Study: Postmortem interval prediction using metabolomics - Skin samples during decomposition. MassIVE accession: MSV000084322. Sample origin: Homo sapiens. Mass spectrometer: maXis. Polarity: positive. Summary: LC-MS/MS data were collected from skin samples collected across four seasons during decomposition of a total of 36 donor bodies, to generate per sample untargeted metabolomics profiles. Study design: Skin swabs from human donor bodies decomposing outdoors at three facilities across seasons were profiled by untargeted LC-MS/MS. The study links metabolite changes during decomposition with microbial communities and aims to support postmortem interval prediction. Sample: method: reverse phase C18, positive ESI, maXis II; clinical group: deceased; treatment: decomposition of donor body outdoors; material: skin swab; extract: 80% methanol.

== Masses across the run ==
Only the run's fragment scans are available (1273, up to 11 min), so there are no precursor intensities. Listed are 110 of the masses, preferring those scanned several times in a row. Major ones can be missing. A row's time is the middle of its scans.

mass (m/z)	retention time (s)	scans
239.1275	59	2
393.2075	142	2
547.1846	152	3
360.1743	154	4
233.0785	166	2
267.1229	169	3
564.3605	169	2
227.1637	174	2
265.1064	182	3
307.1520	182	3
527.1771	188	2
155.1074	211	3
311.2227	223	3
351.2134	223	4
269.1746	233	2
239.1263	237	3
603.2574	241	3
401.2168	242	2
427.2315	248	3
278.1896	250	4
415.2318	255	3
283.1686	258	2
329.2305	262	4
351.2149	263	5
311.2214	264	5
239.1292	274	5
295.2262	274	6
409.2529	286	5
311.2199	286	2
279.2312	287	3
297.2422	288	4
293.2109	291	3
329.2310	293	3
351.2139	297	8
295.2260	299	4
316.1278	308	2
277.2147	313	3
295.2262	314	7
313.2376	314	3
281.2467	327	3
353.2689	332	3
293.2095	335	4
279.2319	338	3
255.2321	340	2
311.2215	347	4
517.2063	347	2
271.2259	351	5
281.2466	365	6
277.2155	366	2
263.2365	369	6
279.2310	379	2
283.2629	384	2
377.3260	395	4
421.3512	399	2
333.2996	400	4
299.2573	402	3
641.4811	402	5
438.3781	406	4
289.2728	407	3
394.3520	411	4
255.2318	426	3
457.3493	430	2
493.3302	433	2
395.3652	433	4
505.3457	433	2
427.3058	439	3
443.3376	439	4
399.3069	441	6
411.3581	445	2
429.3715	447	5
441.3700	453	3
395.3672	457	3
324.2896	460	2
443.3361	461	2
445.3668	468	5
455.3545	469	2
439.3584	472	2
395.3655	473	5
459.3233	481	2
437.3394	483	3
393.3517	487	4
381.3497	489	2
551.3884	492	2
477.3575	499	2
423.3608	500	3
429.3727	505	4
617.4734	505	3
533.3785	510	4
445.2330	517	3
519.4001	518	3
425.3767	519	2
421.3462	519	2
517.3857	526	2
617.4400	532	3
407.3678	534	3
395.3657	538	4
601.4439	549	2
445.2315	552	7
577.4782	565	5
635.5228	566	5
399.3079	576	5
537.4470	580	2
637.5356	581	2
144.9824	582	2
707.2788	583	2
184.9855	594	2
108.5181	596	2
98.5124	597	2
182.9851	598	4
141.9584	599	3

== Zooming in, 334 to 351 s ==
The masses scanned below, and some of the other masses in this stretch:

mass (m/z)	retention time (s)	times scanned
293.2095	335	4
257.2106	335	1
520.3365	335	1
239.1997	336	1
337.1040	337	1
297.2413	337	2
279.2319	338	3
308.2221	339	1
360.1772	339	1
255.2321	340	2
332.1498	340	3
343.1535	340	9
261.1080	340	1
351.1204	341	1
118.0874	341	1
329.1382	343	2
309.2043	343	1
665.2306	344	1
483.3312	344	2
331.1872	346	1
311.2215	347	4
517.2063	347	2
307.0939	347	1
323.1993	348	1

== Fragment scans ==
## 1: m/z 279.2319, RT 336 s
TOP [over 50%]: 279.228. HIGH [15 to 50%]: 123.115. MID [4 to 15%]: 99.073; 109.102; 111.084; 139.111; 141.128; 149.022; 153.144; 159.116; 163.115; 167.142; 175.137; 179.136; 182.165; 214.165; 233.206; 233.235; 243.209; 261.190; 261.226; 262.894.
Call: Low-mass fragments fit 109.102 C8H13+. Candidate ion formulas, none certain: C18H31O2+ 0.28. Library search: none.

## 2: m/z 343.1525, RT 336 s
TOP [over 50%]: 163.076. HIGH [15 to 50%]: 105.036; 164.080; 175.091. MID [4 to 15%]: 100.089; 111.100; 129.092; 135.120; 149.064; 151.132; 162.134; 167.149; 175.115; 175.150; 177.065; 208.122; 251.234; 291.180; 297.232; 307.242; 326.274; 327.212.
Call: [M+H]+ of C20H22O5; best candidate, uncertain: Di(propylene glycol) dibenzoate, CC(COCC(C)OC(=O)c1ccccc1)OC(=O)c1ccccc1.
Chance of each structure for C20H22O5 [M+H]+: Di(propylene glycol) dibenzoate, CC(COCC(C)OC(=O)c1ccccc1)OC(=O)c1ccccc1, p=0.54 | not listed, p=0.46
Peak formulas, by exact mass: 163.076 C10H11O2+ | 129.092 C7H13O2+

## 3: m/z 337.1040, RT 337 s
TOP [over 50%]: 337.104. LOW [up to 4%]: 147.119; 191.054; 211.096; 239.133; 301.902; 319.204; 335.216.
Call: Ion formula C18H18NaO5+; adduct and structure open. Another ion of the same compound would help confirm this.

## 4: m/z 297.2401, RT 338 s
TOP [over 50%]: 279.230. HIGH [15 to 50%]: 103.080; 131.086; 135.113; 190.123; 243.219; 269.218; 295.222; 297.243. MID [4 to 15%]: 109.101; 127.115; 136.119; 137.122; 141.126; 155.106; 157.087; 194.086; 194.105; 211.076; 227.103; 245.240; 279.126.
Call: Tentative composition C18H33O3+. Much of the strong signal is not assigned to this ion.

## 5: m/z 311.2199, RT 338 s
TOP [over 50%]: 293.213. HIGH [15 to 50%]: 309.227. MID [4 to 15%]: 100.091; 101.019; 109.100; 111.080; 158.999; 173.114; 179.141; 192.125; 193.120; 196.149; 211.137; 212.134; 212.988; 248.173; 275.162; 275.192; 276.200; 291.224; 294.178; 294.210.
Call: Tentative composition C18H31O4+.
Peak formulas, by exact mass: 293.213 C18H29O3+ | 111.080 C7H11O+ | 109.100 C8H13+

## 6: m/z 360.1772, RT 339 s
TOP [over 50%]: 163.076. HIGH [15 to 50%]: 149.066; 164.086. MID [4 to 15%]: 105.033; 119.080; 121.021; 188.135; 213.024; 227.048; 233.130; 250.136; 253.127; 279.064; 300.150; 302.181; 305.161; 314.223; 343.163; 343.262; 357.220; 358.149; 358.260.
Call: Likely Di(propylene glycol) dibenzoate, CC(COCC(C)OC(=O)c1ccccc1)OC(=O)c1ccccc1 or a close isomer (C20H22O5, [M+NH4]+). Likely class: Benzene and substituted derivatives. This scan alone may not settle the call.
Chance of each structure for C20H22O5 [M+NH4]+: Di(propylene glycol) dibenzoate, CC(COCC(C)OC(=O)c1ccccc1)OC(=O)c1ccccc1, p=0.46 | 2-(2-benzoyloxypropoxy)propyl benzoate, CC(COC(=O)c1ccccc1)OCC(C)OC(=O)c1ccccc1, p=0.19 | 2-(1-benzoyloxypropan-2-yloxy)propyl benzoate, CC(COC(=O)c1ccccc1)OC(C)COC(=O)c1ccccc1, p=0.09 | 3-(3-benzoyloxypropoxy)propyl benzoate, O=C(OCCCOCCCOC(=O)c1ccccc1)c1ccccc1, p=0.08 | not listed, p=0.18
Peak formulas, by exact mass: 233.130 C18H17+ | 163.076 C10H11O2+ | 105.033 C7H5O+

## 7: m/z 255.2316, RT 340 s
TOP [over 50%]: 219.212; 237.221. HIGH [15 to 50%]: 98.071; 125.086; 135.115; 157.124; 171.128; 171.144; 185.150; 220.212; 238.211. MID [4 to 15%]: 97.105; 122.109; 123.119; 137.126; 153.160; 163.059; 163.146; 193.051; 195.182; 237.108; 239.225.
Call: Tentative composition C16H31O2+. Much of the strong signal is not assigned to this ion.

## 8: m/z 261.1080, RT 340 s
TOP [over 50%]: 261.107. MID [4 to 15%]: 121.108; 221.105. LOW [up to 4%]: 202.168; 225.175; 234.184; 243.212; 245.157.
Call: Tentative composition C13H18NaO4+. Another ion of the same compound would help confirm this.

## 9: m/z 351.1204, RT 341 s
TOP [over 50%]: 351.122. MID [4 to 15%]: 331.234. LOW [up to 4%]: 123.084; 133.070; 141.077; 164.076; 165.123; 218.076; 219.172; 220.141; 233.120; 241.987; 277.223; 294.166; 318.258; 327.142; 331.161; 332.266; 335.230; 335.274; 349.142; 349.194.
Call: Tentative composition C19H20NaO5+. Another ion of the same compound would help confirm this.

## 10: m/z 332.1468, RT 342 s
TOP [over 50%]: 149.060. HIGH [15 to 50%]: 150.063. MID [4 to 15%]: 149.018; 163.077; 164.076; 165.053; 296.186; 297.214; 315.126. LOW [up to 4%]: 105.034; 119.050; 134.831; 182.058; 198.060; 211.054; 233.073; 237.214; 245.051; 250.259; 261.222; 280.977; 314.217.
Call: Tentative composition C18H22NO5+.
Peak formulas, by exact mass: 315.126 C18H19O5+ | 163.077 C10H11O2+ | 149.060 C9H9O2+

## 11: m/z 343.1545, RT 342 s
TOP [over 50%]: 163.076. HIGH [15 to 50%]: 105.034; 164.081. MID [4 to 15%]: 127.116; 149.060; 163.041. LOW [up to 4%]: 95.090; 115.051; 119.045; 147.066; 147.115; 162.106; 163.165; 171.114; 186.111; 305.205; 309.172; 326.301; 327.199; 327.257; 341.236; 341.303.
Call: [M+H]+ of C20H22O5; best candidate, uncertain: Di(propylene glycol) dibenzoate, CC(COCC(C)OC(=O)c1ccccc1)OC(=O)c1ccccc1. This scan alone may not settle the call.
Chance of each structure for C20H22O5 [M+H]+: Di(propylene glycol) dibenzoate, CC(COCC(C)OC(=O)c1ccccc1)OC(=O)c1ccccc1, p=0.67 | 2-(2-benzoyloxypropoxy)propyl benzoate, CC(COC(=O)c1ccccc1)OCC(C)OC(=O)c1ccccc1, p=0.05 | not listed, p=0.28
Peak formulas, by exact mass: 163.076 C10H11O2+ | 163.041 C9H7O3+ | 149.060 C9H9O2+ | 105.034 C7H5O+

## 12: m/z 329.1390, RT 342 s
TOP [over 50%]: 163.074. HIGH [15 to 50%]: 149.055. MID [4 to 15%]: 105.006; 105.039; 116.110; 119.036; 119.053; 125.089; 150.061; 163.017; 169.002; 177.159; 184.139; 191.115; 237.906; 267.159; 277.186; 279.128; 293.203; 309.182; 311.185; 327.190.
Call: Tentative composition C19H21O5+. This scan alone may not settle the call.
Peak formulas, by exact mass: 163.074 C10H11O2+ | 119.036 C4H7O4+

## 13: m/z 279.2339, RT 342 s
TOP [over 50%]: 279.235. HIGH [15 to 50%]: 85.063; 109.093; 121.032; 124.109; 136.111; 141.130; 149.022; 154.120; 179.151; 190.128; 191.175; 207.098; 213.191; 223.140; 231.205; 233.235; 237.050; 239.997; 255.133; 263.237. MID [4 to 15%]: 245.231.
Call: Tentative composition C18H31O2+. This scan alone may not settle the call. Much of the strong signal is not assigned to this ion.

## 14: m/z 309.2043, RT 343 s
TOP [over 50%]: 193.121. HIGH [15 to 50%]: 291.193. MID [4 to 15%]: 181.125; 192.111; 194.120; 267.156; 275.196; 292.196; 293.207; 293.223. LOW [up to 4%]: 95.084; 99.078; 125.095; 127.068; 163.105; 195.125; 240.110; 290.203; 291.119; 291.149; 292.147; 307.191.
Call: Tentatively the lipid FA 18:4;O2 (C18H28O4, [M+H]+). This scan alone may not settle the call.
Peak formulas, by exact mass: 291.193 C18H27O3+ | 267.156 C15H23O4+ | 193.121 C12H17O2+

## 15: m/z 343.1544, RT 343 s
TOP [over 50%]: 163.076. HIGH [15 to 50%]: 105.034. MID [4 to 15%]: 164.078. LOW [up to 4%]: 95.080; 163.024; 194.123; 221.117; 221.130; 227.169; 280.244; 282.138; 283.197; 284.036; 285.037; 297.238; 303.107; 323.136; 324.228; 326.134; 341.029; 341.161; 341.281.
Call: [M+H]+ of C20H22O5; best candidate, uncertain: Di(propylene glycol) dibenzoate, CC(COCC(C)OC(=O)c1ccccc1)OC(=O)c1ccccc1. This scan alone may not settle the call.
Chance of each structure for C20H22O5 [M+H]+: Di(propylene glycol) dibenzoate, CC(COCC(C)OC(=O)c1ccccc1)OC(=O)c1ccccc1, p=0.59 | 2-(2-benzoyloxypropoxy)propyl benzoate, CC(COC(=O)c1ccccc1)OCC(C)OC(=O)c1ccccc1, p=0.07 | 3-(3-benzoyloxypropoxy)propyl benzoate, O=C(OCCCOCCCOC(=O)c1ccccc1)c1ccccc1, p=0.05 | not listed, p=0.29
Peak formulas, by exact mass: 163.076 C10H11O2+ | 105.034 C7H5O+

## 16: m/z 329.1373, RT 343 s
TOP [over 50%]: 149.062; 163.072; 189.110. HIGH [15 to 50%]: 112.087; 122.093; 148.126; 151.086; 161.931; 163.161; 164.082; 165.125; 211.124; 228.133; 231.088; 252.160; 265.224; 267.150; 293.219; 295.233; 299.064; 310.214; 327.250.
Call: Tentative composition C19H21O5+. This scan alone may not settle the call. Much of the strong signal is not assigned to this ion.

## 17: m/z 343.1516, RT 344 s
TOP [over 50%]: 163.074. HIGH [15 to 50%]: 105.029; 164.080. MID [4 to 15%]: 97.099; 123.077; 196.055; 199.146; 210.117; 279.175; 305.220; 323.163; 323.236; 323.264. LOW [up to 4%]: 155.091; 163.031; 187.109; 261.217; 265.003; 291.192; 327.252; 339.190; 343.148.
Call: Ion formula C20H23O5+; adduct and structure open. This scan alone may not settle the call. Much of the strong signal is not assigned to this ion.

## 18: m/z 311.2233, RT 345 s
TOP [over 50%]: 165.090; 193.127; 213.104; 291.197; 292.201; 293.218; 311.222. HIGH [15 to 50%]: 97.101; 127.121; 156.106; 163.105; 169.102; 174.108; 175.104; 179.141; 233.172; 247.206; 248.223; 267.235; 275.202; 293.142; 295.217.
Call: Tentative composition C18H31O4+. This scan alone may not settle the call. Much of the strong signal is not assigned to this ion.

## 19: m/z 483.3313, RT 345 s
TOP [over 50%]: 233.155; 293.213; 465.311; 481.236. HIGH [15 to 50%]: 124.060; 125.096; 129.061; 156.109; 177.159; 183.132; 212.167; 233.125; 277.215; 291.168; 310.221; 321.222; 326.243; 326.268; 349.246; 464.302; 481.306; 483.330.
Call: Tentative composition C27H47O7+. The call may need more than this one scan. Much of the strong signal is not assigned to this ion.

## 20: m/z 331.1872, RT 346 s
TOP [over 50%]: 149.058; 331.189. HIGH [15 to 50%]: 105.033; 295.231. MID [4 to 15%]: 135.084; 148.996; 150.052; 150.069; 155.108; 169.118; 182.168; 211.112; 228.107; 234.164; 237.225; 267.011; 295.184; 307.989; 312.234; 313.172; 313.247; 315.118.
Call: Comes out with scan 14, and the two masses fit one molecule, C18H28O4, as [M+H]+ there and [M+Na]+ here. Going by this scan only: [M+Na]+ of C18H28O4; best candidate, uncertain: 2-(2-heptoxyethoxy)ethyl benzoate, CCCCCCCOCCOCCOC(=O)c1ccccc1. This scan alone may not settle the call.
Chance of each structure for C18H28O4 [M+Na]+: 2-(2-heptoxyethoxy)ethyl benzoate, CCCCCCCOCCOCCOC(=O)c1ccccc1, p=0.53 | not listed, p=0.47
Peak formulas, by exact mass: 331.189 C18H28NaO4+ precursor | 211.112 C15H15O+ | 155.108 C9H15O2+

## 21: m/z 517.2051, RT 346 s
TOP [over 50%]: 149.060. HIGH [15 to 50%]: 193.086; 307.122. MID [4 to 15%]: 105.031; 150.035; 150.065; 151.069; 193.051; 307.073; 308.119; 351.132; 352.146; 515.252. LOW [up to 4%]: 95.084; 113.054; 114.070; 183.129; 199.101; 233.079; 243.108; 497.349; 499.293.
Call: Tentative composition C27H33O10+. This scan alone may not settle the call.
Chance of each structure for C27H32O10 [M+H]+: O=C(CCCC(=O)OCCOCCOC(=O)c1ccccc1)OCCOCCOC(=O)c1ccccc1 (in silico), p=0.11 | not listed, p=0.89
Peak formulas, by exact mass: 351.132 C14H23O10+ | 193.086 C11H13O3+ | 193.051 C10H9O4+ | 149.060 C9H9O2+

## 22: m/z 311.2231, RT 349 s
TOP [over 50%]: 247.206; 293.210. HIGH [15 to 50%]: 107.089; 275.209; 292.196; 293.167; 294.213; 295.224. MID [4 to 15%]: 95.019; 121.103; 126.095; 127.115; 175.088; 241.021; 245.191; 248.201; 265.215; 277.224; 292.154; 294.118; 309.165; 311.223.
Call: Tentative composition C18H31O4+.

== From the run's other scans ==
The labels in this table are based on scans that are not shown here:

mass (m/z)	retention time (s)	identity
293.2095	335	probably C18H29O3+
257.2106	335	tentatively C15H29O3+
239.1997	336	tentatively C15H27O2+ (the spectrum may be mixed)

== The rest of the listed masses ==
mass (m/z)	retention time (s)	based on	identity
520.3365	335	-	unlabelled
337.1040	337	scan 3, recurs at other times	probably C18H18NaO5+ (perhaps background, or a peak's tail)
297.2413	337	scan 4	tentatively C18H33O3+ (the spectrum may be mixed)
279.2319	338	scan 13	tentatively C18H31O2+ (the spectrum may be mixed)
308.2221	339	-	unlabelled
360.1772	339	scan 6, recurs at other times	likely Di(propylene glycol) dibenzoate or an isomer, C20H22O5 [M+NH4]+, usually a lab contaminant (perhaps background, or a peak's tail)
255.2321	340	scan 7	tentatively C16H31O2+ (the spectrum may be mixed)
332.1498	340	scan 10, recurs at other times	tentatively C18H22NO5+ (perhaps background, or a peak's tail)
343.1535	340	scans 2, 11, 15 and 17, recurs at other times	tentatively Di(propylene glycol) dibenzoate, C20H22O5 [M+H]+, usually a lab contaminant (perhaps background, or a peak's tail)
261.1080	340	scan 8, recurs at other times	tentatively C13H18NaO4+ (perhaps background, or a peak's tail)
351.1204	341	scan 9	tentatively C19H20NaO5+
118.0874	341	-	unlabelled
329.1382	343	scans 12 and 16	tentatively C19H21O5+
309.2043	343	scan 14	tentatively FA 18:4;O2, C18H28O4 [M+H]+
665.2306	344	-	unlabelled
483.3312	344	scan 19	tentatively C27H47O7+ (the spectrum may be mixed)
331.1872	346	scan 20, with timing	tentatively 2-(2-heptoxyethoxy)ethyl benzoate, C18H28O4 [M+Na]+, usually a lab contaminant, though it may just be [M+Na]+ of the molecule that gives 309.2043 (tentatively FA 18:4;O2)
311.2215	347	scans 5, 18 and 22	tentatively C18H31O4+
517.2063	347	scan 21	tentatively C27H33O10+
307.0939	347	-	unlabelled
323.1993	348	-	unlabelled